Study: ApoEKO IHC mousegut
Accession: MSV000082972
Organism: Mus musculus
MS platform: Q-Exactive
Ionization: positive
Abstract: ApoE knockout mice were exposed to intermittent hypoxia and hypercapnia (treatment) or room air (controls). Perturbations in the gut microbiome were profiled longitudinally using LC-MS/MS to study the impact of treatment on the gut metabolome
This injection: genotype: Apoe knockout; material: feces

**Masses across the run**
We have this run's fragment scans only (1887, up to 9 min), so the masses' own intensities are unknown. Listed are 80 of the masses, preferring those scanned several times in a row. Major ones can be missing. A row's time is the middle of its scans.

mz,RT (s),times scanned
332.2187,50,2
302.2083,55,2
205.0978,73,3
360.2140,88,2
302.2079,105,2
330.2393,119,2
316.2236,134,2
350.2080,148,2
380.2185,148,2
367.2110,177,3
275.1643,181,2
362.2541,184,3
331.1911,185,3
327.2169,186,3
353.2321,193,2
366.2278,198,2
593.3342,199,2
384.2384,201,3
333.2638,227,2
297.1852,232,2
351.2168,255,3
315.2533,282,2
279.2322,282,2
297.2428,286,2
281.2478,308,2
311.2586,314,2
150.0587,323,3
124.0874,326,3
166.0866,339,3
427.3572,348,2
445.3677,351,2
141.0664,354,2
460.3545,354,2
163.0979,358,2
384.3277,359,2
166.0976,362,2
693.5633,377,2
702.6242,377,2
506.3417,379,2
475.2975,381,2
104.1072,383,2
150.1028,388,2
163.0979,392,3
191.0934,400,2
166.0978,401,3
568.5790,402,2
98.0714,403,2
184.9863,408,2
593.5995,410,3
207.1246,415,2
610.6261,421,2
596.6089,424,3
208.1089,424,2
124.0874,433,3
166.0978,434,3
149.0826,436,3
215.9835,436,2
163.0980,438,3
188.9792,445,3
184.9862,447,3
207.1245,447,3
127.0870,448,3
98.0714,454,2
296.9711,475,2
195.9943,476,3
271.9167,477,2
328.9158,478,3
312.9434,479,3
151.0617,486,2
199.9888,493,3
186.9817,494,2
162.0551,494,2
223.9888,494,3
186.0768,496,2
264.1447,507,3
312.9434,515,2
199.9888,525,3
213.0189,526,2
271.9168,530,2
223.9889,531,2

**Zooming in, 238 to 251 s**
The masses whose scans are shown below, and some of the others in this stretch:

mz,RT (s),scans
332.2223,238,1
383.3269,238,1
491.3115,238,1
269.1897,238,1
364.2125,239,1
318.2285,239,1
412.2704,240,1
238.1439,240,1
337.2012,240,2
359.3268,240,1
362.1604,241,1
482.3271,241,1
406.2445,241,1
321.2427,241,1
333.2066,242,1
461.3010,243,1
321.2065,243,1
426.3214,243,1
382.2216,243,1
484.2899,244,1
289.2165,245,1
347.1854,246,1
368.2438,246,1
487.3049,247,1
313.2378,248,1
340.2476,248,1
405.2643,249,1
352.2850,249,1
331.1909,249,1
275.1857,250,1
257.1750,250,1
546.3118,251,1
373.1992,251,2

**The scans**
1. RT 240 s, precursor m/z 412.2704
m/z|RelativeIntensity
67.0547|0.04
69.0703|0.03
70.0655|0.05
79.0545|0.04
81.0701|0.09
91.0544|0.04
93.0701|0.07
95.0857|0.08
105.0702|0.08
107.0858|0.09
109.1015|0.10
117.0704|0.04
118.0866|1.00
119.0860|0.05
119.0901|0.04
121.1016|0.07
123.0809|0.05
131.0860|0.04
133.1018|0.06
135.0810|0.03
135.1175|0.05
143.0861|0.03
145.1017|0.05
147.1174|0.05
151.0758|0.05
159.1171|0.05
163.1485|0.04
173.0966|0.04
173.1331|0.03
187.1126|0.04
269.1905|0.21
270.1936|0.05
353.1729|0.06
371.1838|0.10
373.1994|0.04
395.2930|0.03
Ion formula C22H38NO6+; adduct and structure open. Estimated probability 0.99.
Fragment ions: 67.0547 C5H7+ | 70.0655 C4H8N+ | 79.0545 C6H7+ | 81.0701 C6H9+ | 93.0701 C7H9+ | 95.0857 C7H11+ | 105.0702 C8H9+ | 107.0858 C8H11+ | 109.1015 C8H13+ | 118.0866 C5H12NO2+ | 119.0860 C9H11+ | 121.1016 C9H13+ | 123.0809 C8H11O+ | 131.0860 C10H11+ | 133.1018 C10H13+ | 135.1175 C10H15+ | 145.1017 C11H13+ | 147.1174 C11H15+ | 151.0758 C9H11O2+ | 159.1171 C12H15+ | 163.1485 C12H19+ | 187.1126 C13H15O+ | 269.1905 C19H25O+

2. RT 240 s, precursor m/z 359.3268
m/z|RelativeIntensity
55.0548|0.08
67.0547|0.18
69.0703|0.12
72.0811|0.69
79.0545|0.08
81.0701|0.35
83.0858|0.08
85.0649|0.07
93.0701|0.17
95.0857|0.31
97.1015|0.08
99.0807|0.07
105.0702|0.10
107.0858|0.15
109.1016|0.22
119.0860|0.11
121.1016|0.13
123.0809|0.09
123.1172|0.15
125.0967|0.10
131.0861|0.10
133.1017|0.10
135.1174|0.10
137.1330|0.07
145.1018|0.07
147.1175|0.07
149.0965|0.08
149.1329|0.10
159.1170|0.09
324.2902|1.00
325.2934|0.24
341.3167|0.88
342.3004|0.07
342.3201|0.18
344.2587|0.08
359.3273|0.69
Ion C20H43N2O3+, likely [M+H]+ of C20H42N2O3; structure open. Estimated probability 0.95.
Fragment ions: 55.0548 C4H7+ | 67.0547 C5H7+ | 69.0703 C5H9+ | 72.0811 C4H10N+ | 79.0545 C6H7+ | 81.0701 C6H9+ | 83.0858 C6H11+ | 85.0649 C5H9O+ | 93.0701 C7H9+ | 95.0857 C7H11+ | 97.1015 C7H13+ | 99.0807 C6H11O+ | 105.0702 C8H9+ | 107.0858 C8H11+ | 109.1016 C8H13+ | 119.0860 C9H11+ | 121.1016 C9H13+ | 123.0809 C8H11O+ | 123.1172 C9H15+ | 125.0967 C8H13O+ | 131.0861 C10H11+ | 133.1017 C10H13+ | 135.1174 C10H15+ | 137.1330 C10H17+ | 145.1018 C11H13+ | 147.1175 C11H15+ | 149.0965 C10H13O+ | 149.1329 C11H17+ | 159.1170 C12H15+ | 324.2902 C20H38NO2+ | 341.3167 C20H41N2O2+ | 342.3004 C20H40NO3+ | 359.3273 precursor
Possible structures for C20H42N2O3 [M+H]+ (probability): NCCCCNC(=O)CCCCCCCCC(O)CCCCCCO (in silico), p=0.09 | NCCCCNC(=O)CCCCCCCC(O)CCCCCCCO (in silico), p=0.07 | other, p=0.84

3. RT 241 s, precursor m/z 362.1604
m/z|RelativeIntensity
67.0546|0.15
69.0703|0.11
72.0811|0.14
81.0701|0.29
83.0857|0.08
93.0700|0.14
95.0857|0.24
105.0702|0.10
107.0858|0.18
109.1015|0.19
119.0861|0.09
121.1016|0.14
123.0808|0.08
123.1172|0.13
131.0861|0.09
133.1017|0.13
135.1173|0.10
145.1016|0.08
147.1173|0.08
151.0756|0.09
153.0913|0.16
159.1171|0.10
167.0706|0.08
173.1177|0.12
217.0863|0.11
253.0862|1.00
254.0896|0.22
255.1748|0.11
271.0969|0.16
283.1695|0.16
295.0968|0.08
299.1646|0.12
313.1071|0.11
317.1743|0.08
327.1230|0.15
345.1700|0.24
Ion C19H24NO6+, likely [M+NH4]+ of C19H20O6; structure open. Estimated probability 0.91.
Fragment ions: 67.0546 C5H7+ | 69.0703 C5H9+ | 81.0701 C6H9+ | 83.0857 C6H11+ | 93.0700 C7H9+ | 95.0857 C7H11+ | 105.0702 C8H9+ | 107.0858 C8H11+ | 109.1015 C8H13+ | 119.0861 C9H11+ | 121.1016 C9H13+ | 123.0808 C8H11O+ | 123.1172 C9H15+ | 131.0861 C10H11+ | 133.1017 C10H13+ | 135.1173 C10H15+ | 145.1016 C11H13+ | 147.1173 C11H15+ | 151.0756 C9H11O2+ | 153.0913 C9H13O2+ | 159.1171 C12H15+ | 167.0706 C9H11O3+ | 173.1177 C9H17O3+ | 217.0863 C13H13O3+ | 253.0862 C16H13O3+ | 255.1748 C18H23O+ | 271.0969 C16H15O4+ | 295.0968 C18H15O4+ | 313.1071 C18H17O5+ | 327.1230 C19H19O5+

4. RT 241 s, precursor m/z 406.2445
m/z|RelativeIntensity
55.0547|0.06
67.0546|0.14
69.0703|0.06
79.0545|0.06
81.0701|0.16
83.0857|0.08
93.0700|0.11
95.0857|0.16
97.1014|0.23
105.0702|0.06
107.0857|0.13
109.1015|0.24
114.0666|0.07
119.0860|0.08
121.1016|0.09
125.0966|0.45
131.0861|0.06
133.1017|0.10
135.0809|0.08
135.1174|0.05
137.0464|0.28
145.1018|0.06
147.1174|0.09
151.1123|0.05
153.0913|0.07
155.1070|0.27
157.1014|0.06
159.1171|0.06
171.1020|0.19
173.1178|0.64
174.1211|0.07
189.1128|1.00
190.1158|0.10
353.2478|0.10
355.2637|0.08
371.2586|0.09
Ion C19H36NO8+, likely [M+NH4]+ of C19H32O8; structure open. Estimated probability 0.95.
Fragment ions: 55.0547 C4H7+ | 67.0546 C5H7+ | 69.0703 C5H9+ | 79.0545 C6H7+ | 81.0701 C6H9+ | 83.0857 C6H11+ | 93.0700 C7H9+ | 95.0857 C7H11+ | 97.1014 C7H13+ | 105.0702 C8H9+ | 107.0857 C8H11+ | 109.1015 C8H13+ | 119.0860 C9H11+ | 121.1016 C9H13+ | 125.0966 C8H13O+ | 131.0861 C10H11+ | 133.1017 C10H13+ | 135.0809 C9H11O+ | 135.1174 C10H15+ | 145.1018 C11H13+ | 147.1174 C11H15+ | 151.1123 C10H15O+ | 153.0913 C9H13O2+ | 155.1070 C9H15O2+ | 157.1014 C12H13+ | 159.1171 C12H15+ | 171.1020 C9H15O3+ | 173.1178 C9H17O3+ | 189.1128 C9H17O4+
Possible structures for C19H32O8 [M+NH4]+ (probability): 9-(8-carboxyoctanoyloxymethoxy)-9-oxononanoic acid, O=C(O)CCCCCCCC(=O)OCOC(=O)CCCCCCCC(=O)O, p=0.20 | O=C(O)CCCCCCCC(=O)OC(CCCCCCCC(=O)O)C(=O)O (in silico), p=0.03 | other, p=0.77

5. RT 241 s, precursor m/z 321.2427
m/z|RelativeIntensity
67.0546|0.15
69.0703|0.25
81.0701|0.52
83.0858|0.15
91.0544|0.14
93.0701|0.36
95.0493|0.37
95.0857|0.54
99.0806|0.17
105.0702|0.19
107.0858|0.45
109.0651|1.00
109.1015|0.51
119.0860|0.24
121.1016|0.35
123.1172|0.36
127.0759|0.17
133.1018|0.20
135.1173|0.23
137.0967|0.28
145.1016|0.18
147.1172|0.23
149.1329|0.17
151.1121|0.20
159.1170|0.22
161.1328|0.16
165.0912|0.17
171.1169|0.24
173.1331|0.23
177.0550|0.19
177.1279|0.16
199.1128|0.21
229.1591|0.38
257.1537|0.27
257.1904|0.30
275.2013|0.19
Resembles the [M+H]+ spectrum of FA 18:4 ethyl ester (m/z 305.2475); the precursor differs by +O. So [M+H]+ of C20H32O3. The link is tentative.
Fragment ions: 67.0546 C5H7+ | 69.0703 C5H9+ | 81.0701 C6H9+ | 83.0858 C6H11+ | 91.0544 C7H7+ | 93.0701 C7H9+ | 95.0493 C6H7O+ | 95.0857 C7H11+ | 99.0806 C6H11O+ | 105.0702 C8H9+ | 107.0858 C8H11+ | 109.0651 C7H9O+ | 109.1015 C8H13+ | 119.0860 C9H11+ | 121.1016 C9H13+ | 123.1172 C9H15+ | 133.1018 C10H13+ | 135.1173 C10H15+ | 137.0967 C9H13O+ | 145.1016 C11H13+ | 147.1172 C11H15+ | 149.1329 C11H17+ | 151.1121 C10H15O+ | 159.1170 C12H15+ | 161.1328 C12H17+ | 165.0912 C10H13O2+ | 171.1169 C13H15+ | 173.1331 C13H17+ | 177.1279 C12H17O+ | 257.1904 C18H25O+ | 275.2013 C18H27O2+

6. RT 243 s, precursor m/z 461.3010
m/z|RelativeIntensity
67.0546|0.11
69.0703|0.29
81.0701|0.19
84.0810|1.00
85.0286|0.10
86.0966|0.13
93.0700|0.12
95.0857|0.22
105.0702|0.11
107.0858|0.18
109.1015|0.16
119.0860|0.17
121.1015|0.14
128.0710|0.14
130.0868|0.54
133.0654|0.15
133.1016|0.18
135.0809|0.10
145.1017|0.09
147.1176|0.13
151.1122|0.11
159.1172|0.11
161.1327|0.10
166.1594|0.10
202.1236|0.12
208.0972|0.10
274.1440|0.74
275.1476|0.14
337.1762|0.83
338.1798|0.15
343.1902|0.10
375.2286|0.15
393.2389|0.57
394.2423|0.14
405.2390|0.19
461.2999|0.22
Ion formula C26H41N2O5+; adduct and structure open. Estimated probability 0.98.
Fragment ions: 67.0546 C5H7+ | 69.0703 C5H9+ | 81.0701 C6H9+ | 84.0810 C5H10N+ | 85.0286 C4H5O2+ | 86.0966 C5H12N+ | 93.0700 C7H9+ | 95.0857 C7H11+ | 105.0702 C8H9+ | 107.0858 C8H11+ | 109.1015 C8H13+ | 119.0860 C9H11+ | 121.1015 C9H13+ | 128.0710 C6H10NO2+ | 130.0868 C6H12NO2+ | 133.0654 C9H9O+ | 133.1016 C10H13+ | 135.0809 C9H11O+ | 145.1017 C11H13+ | 147.1176 C11H15+ | 151.1122 C10H15O+ | 159.1172 C12H15+ | 161.1327 C12H17+ | 166.1594 C11H20N+ | 202.1236 C13H16NO+ | 208.0972 C11H14NO3+ | 274.1440 C16H20NO3+ | 337.1762 C17H25N2O5+ | 343.1902 C21H27O4+ | 375.2286 C21H31N2O4+ | 393.2389 C21H33N2O5+ | 405.2390 C22H33N2O5+ | 461.2999 precursor

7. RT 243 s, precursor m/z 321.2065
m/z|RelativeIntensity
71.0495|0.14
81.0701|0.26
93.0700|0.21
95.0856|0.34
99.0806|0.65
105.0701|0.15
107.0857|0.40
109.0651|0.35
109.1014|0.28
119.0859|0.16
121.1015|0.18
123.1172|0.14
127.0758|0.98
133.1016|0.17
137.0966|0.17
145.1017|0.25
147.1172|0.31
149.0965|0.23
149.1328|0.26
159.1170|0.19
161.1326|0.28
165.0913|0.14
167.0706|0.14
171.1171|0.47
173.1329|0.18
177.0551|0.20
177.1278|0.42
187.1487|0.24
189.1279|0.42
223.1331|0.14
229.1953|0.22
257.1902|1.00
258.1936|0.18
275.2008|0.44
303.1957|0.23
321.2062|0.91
Ion formula C19H29O4+; adduct and structure open. Estimated probability 0.99.
Fragment ions: 71.0495 C4H7O+ | 81.0701 C6H9+ | 93.0700 C7H9+ | 95.0856 C7H11+ | 99.0806 C6H11O+ | 105.0701 C8H9+ | 107.0857 C8H11+ | 109.0651 C7H9O+ | 109.1014 C8H13+ | 119.0859 C9H11+ | 121.1015 C9H13+ | 123.1172 C9H15+ | 127.0758 C7H11O2+ | 133.1016 C10H13+ | 137.0966 C9H13O+ | 145.1017 C11H13+ | 147.1172 C11H15+ | 149.0965 C10H13O+ | 149.1328 C11H17+ | 159.1170 C12H15+ | 161.1326 C12H17+ | 165.0913 C10H13O2+ | 167.0706 C9H11O3+ | 171.1171 C13H15+ | 173.1329 C13H17+ | 177.0551 C10H9O3+ | 177.1278 C12H17O+ | 187.1487 C14H19+ | 189.1279 C13H17O+ | 223.1331 C13H19O3+ | 229.1953 C17H25+ | 257.1902 C18H25O+ | 275.2008 C18H27O2+ | 303.1957 C19H27O3+ | 321.2062 precursor

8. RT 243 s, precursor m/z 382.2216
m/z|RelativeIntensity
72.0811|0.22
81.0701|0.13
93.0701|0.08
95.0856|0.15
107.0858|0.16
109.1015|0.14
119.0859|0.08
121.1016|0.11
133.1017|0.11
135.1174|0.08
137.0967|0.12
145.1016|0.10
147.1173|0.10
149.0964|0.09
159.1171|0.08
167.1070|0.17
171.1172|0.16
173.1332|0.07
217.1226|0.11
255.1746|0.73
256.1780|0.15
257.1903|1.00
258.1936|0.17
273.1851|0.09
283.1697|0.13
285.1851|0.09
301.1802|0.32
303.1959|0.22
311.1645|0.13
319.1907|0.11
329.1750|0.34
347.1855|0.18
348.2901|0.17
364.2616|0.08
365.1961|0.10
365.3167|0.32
Best ion formula, uncertain: C20H32NO6+. Estimated probability 0.90.
Fragment ions: 81.0701 C6H9+ | 93.0701 C7H9+ | 95.0856 C7H11+ | 107.0858 C8H11+ | 109.1015 C8H13+ | 119.0859 C9H11+ | 121.1016 C9H13+ | 133.1017 C10H13+ | 135.1174 C10H15+ | 137.0967 C9H13O+ | 145.1016 C11H13+ | 147.1173 C11H15+ | 149.0964 C10H13O+ | 159.1171 C12H15+ | 167.1070 C10H15O2+ | 171.1172 C13H15+ | 173.1332 C13H17+ | 217.1226 C14H17O2+ | 255.1746 C18H23O+ | 257.1903 C18H25O+ | 273.1851 C18H25O2+ | 283.1697 C19H23O2+ | 285.1851 C19H25O2+ | 301.1802 C19H25O3+ | 303.1959 C19H27O3+ | 311.1645 C20H23O3+ | 319.1907 C19H27O4+ | 329.1750 C20H25O4+ | 347.1855 C20H27O5+ | 365.1961 C20H29O6+

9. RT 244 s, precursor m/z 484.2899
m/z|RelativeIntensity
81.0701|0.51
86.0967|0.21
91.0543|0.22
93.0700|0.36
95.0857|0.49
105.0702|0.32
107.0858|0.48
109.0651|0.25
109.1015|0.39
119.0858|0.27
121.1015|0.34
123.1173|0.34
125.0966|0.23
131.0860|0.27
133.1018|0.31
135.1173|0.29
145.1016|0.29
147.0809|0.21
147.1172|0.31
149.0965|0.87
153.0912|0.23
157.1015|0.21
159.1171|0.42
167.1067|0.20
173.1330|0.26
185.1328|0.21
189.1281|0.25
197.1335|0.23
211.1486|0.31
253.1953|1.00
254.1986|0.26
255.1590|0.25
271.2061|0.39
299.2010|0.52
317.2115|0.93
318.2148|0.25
Best ion formula, uncertain: C25H42NO8+. Estimated probability 0.53.
Fragment ions: 81.0701 C6H9+ | 91.0543 C7H7+ | 93.0700 C7H9+ | 95.0857 C7H11+ | 105.0702 C8H9+ | 107.0858 C8H11+ | 109.0651 C7H9O+ | 109.1015 C8H13+ | 119.0858 C9H11+ | 121.1015 C9H13+ | 123.1173 C9H15+ | 125.0966 C8H13O+ | 131.0860 C10H11+ | 133.1018 C10H13+ | 135.1173 C10H15+ | 145.1016 C11H13+ | 147.0809 C10H11O+ | 147.1172 C11H15+ | 149.0965 C10H13O+ | 153.0912 C9H13O2+ | 157.1015 C12H13+ | 159.1171 C12H15+ | 167.1067 C10H15O2+ | 173.1330 C13H17+ | 185.1328 C14H17+ | 189.1281 C13H17O+ | 197.1335 C15H17+ | 211.1486 C16H19+ | 253.1953 C19H25+ | 255.1590 C14H23O4+ | 271.2061 C19H27O+ | 317.2115 C20H29O3+

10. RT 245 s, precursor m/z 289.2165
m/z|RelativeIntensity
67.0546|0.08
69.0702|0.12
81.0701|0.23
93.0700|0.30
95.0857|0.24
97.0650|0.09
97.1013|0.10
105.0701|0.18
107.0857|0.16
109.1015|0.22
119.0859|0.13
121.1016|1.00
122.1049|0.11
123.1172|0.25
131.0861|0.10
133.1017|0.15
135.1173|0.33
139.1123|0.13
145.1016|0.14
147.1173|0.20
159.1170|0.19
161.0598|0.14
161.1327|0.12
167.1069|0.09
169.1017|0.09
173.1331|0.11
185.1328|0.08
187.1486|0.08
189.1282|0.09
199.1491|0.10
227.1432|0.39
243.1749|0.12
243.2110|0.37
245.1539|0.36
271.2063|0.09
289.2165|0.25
Ion formula C19H29O2+; adduct and structure open. Estimated probability 1.00.
Fragment ions: 67.0546 C5H7+ | 69.0702 C5H9+ | 81.0701 C6H9+ | 93.0700 C7H9+ | 95.0857 C7H11+ | 97.0650 C6H9O+ | 97.1013 C7H13+ | 105.0701 C8H9+ | 107.0857 C8H11+ | 109.1015 C8H13+ | 119.0859 C9H11+ | 121.1016 C9H13+ | 123.1172 C9H15+ | 131.0861 C10H11+ | 133.1017 C10H13+ | 135.1173 C10H15+ | 139.1123 C9H15O+ | 145.1016 C11H13+ | 147.1173 C11H15+ | 159.1170 C12H15+ | 161.0598 C10H9O2+ | 161.1327 C12H17+ | 167.1069 C10H15O2+ | 173.1331 C13H17+ | 185.1328 C14H17+ | 187.1486 C14H19+ | 189.1282 C13H17O+ | 199.1491 C15H19+ | 227.1432 C16H19O+ | 243.1749 C17H23O+ | 243.2110 C18H27+ | 245.1539 C16H21O2+ | 271.2063 C19H27O+ | 289.2165 precursor

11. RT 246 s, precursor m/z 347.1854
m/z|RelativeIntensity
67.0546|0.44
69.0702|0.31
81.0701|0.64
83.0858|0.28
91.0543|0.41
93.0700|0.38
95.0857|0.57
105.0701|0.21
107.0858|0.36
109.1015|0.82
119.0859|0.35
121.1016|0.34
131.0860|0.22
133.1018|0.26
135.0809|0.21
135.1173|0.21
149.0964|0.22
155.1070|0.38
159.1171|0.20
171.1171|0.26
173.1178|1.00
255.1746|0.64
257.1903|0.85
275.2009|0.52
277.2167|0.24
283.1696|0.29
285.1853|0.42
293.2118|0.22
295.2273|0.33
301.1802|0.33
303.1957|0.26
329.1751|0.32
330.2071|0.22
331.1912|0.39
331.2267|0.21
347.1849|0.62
Ion formula C20H27O5+; adduct and structure open. Estimated probability 0.98.
Fragment ions: 67.0546 C5H7+ | 69.0702 C5H9+ | 81.0701 C6H9+ | 83.0858 C6H11+ | 91.0543 C7H7+ | 93.0700 C7H9+ | 95.0857 C7H11+ | 105.0701 C8H9+ | 107.0858 C8H11+ | 109.1015 C8H13+ | 119.0859 C9H11+ | 121.1016 C9H13+ | 131.0860 C10H11+ | 133.1018 C10H13+ | 135.0809 C9H11O+ | 135.1173 C10H15+ | 149.0964 C10H13O+ | 155.1070 C9H15O2+ | 159.1171 C12H15+ | 171.1171 C13H15+ | 173.1178 C9H17O3+ | 255.1746 C18H23O+ | 257.1903 C18H25O+ | 275.2009 C18H27O2+ | 283.1696 C19H23O2+ | 285.1853 C19H25O2+ | 301.1802 C19H25O3+ | 303.1957 C19H27O3+ | 329.1751 C20H25O4+ | 347.1849 precursor

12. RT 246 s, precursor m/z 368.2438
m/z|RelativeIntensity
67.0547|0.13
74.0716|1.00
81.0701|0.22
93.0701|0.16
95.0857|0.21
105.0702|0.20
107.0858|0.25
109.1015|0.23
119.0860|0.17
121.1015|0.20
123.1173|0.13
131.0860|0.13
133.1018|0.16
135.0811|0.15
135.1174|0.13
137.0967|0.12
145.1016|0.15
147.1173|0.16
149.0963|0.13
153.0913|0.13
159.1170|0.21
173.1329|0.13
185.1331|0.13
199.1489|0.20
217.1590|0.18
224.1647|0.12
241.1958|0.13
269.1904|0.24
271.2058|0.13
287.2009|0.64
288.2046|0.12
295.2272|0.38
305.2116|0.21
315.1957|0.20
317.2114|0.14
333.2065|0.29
Ion C20H34NO5+, likely [M+NH4]+ of C20H30O5; structure open. Estimated probability 0.73.
Fragment ions: 67.0547 C5H7+ | 81.0701 C6H9+ | 93.0701 C7H9+ | 95.0857 C7H11+ | 105.0702 C8H9+ | 107.0858 C8H11+ | 109.1015 C8H13+ | 119.0860 C9H11+ | 121.1015 C9H13+ | 123.1173 C9H15+ | 131.0860 C10H11+ | 133.1018 C10H13+ | 135.0811 C9H11O+ | 135.1174 C10H15+ | 137.0967 C9H13O+ | 145.1016 C11H13+ | 147.1173 C11H15+ | 149.0963 C10H13O+ | 153.0913 C9H13O2+ | 159.1170 C12H15+ | 173.1329 C13H17+ | 185.1331 C14H17+ | 199.1489 C15H19+ | 217.1590 C15H21O+ | 224.1647 C13H22NO2+ | 241.1958 C18H25+ | 269.1904 C19H25O+ | 271.2058 C19H27O+ | 287.2009 C19H27O2+ | 295.2272 C18H31O3+ | 305.2116 C19H29O3+ | 315.1957 C20H27O3+ | 333.2065 C20H29O4+

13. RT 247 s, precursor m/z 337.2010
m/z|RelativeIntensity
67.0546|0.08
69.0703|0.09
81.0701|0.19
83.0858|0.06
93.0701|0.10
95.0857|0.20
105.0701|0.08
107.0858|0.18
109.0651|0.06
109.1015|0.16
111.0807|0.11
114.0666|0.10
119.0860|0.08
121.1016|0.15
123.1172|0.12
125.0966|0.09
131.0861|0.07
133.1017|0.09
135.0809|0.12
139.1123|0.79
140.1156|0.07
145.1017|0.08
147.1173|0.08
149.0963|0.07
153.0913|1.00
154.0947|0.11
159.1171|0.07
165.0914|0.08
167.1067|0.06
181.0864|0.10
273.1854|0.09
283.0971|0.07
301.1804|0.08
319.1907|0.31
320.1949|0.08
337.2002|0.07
Ion formula C19H29O5+; adduct and structure open. Estimated probability 0.97.
Fragment ions: 67.0546 C5H7+ | 69.0703 C5H9+ | 81.0701 C6H9+ | 83.0858 C6H11+ | 93.0701 C7H9+ | 95.0857 C7H11+ | 105.0701 C8H9+ | 107.0858 C8H11+ | 109.0651 C7H9O+ | 109.1015 C8H13+ | 111.0807 C7H11O+ | 119.0860 C9H11+ | 121.1016 C9H13+ | 123.1172 C9H15+ | 125.0966 C8H13O+ | 131.0861 C10H11+ | 133.1017 C10H13+ | 135.0809 C9H11O+ | 139.1123 C9H15O+ | 145.1017 C11H13+ | 147.1173 C11H15+ | 149.0963 C10H13O+ | 153.0913 C9H13O2+ | 159.1171 C12H15+ | 165.0914 C10H13O2+ | 167.1067 C10H15O2+ | 181.0864 C10H13O3+ | 273.1854 C18H25O2+ | 301.1804 C19H25O3+ | 319.1907 C19H27O4+ | 337.2002 precursor

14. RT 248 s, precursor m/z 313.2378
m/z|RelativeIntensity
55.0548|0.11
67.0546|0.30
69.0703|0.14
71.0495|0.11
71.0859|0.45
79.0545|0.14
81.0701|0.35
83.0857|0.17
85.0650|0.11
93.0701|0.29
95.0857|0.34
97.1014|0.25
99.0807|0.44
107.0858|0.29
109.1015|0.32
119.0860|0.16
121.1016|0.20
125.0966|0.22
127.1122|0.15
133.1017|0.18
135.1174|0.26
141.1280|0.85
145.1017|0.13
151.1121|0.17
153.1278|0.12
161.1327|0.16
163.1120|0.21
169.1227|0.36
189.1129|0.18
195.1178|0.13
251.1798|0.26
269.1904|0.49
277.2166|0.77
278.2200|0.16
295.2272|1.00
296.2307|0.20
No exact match. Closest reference: FA 18:2;O ([M+H]+ 297.2424), shifted by +15.9949 (+O). Ion C18H33O4+, neutral C18H32O4. The formula is firmer than the structure.
Fragment ions: 55.0548 C4H7+ | 67.0546 C5H7+ | 69.0703 C5H9+ | 71.0495 C4H7O+ | 71.0859 C5H11+ | 79.0545 C6H7+ | 81.0701 C6H9+ | 83.0857 C6H11+ | 85.0650 C5H9O+ | 93.0701 C7H9+ | 95.0857 C7H11+ | 97.1014 C7H13+ | 99.0807 C6H11O+ | 107.0858 C8H11+ | 109.1015 C8H13+ | 119.0860 C9H11+ | 121.1016 C9H13+ | 125.0966 C8H13O+ | 127.1122 C8H15O+ | 133.1017 C10H13+ | 135.1174 C10H15+ | 145.1017 C11H13+ | 151.1121 C10H15O+ | 153.1278 C10H17O+ | 161.1327 C12H17+ | 163.1120 C11H15O+ | 169.1227 C10H17O2+ | 277.2166 C18H29O2+ | 295.2272 C18H31O3+

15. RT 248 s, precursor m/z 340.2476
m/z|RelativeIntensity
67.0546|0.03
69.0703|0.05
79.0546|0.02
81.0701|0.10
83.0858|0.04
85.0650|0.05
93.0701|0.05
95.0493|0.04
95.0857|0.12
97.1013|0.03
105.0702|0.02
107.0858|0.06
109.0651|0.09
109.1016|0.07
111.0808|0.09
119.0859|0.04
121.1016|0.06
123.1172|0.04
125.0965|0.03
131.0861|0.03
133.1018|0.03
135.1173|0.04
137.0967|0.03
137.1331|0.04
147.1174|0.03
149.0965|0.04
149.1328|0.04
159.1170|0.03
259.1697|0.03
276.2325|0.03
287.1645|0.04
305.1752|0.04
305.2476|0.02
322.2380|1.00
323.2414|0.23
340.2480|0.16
Ion C19H34NO4+, likely [M+H]+ of C19H33NO4; structure open. Estimated probability 0.89.
Fragment ions: 69.0703 C5H9+ | 81.0701 C6H9+ | 83.0858 C6H11+ | 85.0650 C5H9O+ | 93.0701 C7H9+ | 95.0857 C7H11+ | 107.0858 C8H11+ | 109.0651 C7H9O+ | 109.1016 C8H13+ | 111.0808 C7H11O+ | 119.0859 C9H11+ | 121.1016 C9H13+ | 123.1172 C9H15+ | 135.1173 C10H15+ | 137.1331 C10H17+ | 322.2380 C19H32NO3+ | 340.2480 precursor

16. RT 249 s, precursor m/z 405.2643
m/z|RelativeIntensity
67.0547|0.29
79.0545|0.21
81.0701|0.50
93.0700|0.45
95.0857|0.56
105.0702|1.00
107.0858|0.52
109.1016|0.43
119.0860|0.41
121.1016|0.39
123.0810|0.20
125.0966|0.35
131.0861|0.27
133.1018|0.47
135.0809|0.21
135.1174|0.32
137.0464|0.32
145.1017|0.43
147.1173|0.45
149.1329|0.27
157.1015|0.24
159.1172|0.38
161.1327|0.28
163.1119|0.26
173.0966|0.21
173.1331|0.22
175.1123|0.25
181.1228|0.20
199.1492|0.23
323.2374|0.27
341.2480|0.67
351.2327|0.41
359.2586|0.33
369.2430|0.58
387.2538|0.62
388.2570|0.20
Ion formula C24H37O5+; adduct and structure open. Estimated probability 1.00. Likely class: Steroids and steroid derivatives.
Fragment ions: 67.0547 C5H7+ | 79.0545 C6H7+ | 81.0701 C6H9+ | 93.0700 C7H9+ | 95.0857 C7H11+ | 105.0702 C8H9+ | 107.0858 C8H11+ | 109.1016 C8H13+ | 119.0860 C9H11+ | 121.1016 C9H13+ | 123.0810 C8H11O+ | 125.0966 C8H13O+ | 131.0861 C10H11+ | 133.1018 C10H13+ | 135.0809 C9H11O+ | 135.1174 C10H15+ | 145.1017 C11H13+ | 147.1173 C11H15+ | 149.1329 C11H17+ | 157.1015 C12H13+ | 159.1172 C12H15+ | 161.1327 C12H17+ | 163.1119 C11H15O+ | 173.0966 C12H13O+ | 173.1331 C13H17+ | 175.1123 C12H15O+ | 181.1228 C11H17O2+ | 199.1492 C15H19+ | 323.2374 C23H31O+ | 341.2480 C23H33O2+ | 351.2327 C24H31O2+ | 359.2586 C23H35O3+ | 369.2430 C24H33O3+ | 387.2538 C24H35O4+

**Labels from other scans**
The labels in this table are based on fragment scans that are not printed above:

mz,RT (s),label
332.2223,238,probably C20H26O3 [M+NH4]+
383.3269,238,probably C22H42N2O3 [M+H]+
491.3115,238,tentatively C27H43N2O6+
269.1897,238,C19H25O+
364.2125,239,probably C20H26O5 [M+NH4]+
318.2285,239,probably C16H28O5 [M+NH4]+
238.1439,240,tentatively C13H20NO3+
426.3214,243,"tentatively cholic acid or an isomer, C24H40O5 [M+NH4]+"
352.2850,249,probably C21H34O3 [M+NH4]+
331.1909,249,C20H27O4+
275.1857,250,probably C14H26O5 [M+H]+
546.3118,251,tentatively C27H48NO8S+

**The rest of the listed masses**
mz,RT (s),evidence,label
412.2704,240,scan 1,C22H38NO6+
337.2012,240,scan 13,C19H29O5+
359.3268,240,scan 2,probably C20H42N2O3 [M+H]+
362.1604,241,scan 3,probably C19H20O6 [M+NH4]+
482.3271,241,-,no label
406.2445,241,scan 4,probably C19H32O8 [M+NH4]+
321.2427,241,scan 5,probably C20H32O3 [M+H]+
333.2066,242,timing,probably [M+H-H2O]+ of the molecule that gives 368.2438 (C20H30O5)
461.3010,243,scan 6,C26H41N2O5+
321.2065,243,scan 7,C19H29O4+
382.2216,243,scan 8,tentatively C20H32NO6+
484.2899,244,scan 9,tentatively C25H42NO8+
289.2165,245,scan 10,C19H29O2+
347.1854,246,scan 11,C20H27O5+
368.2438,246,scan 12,probably C20H30O5 [M+NH4]+
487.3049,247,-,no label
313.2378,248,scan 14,probably C18H32O4 [M+H]+
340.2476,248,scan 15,probably C19H33NO4 [M+H]+
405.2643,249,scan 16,C24H37O5+
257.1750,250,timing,probably [M+H-H2O]+ of the molecule that gives 275.1857 (C14H26O5)
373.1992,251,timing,probably [M+Na]+ of the molecule that gives 368.2438 (C20H30O5)

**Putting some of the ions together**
- At 246 s, 3 masses probably come from one molecule, C20H30O5: 368.2438 [M+NH4]+, 373.1992 [M+Na]+ and 333.2066 [M+H-H2O]+.
- At 250 s, 2 masses probably come from one molecule, C14H26O5: 275.1857 [M+H]+ and 257.1750 [M+H-H2O]+.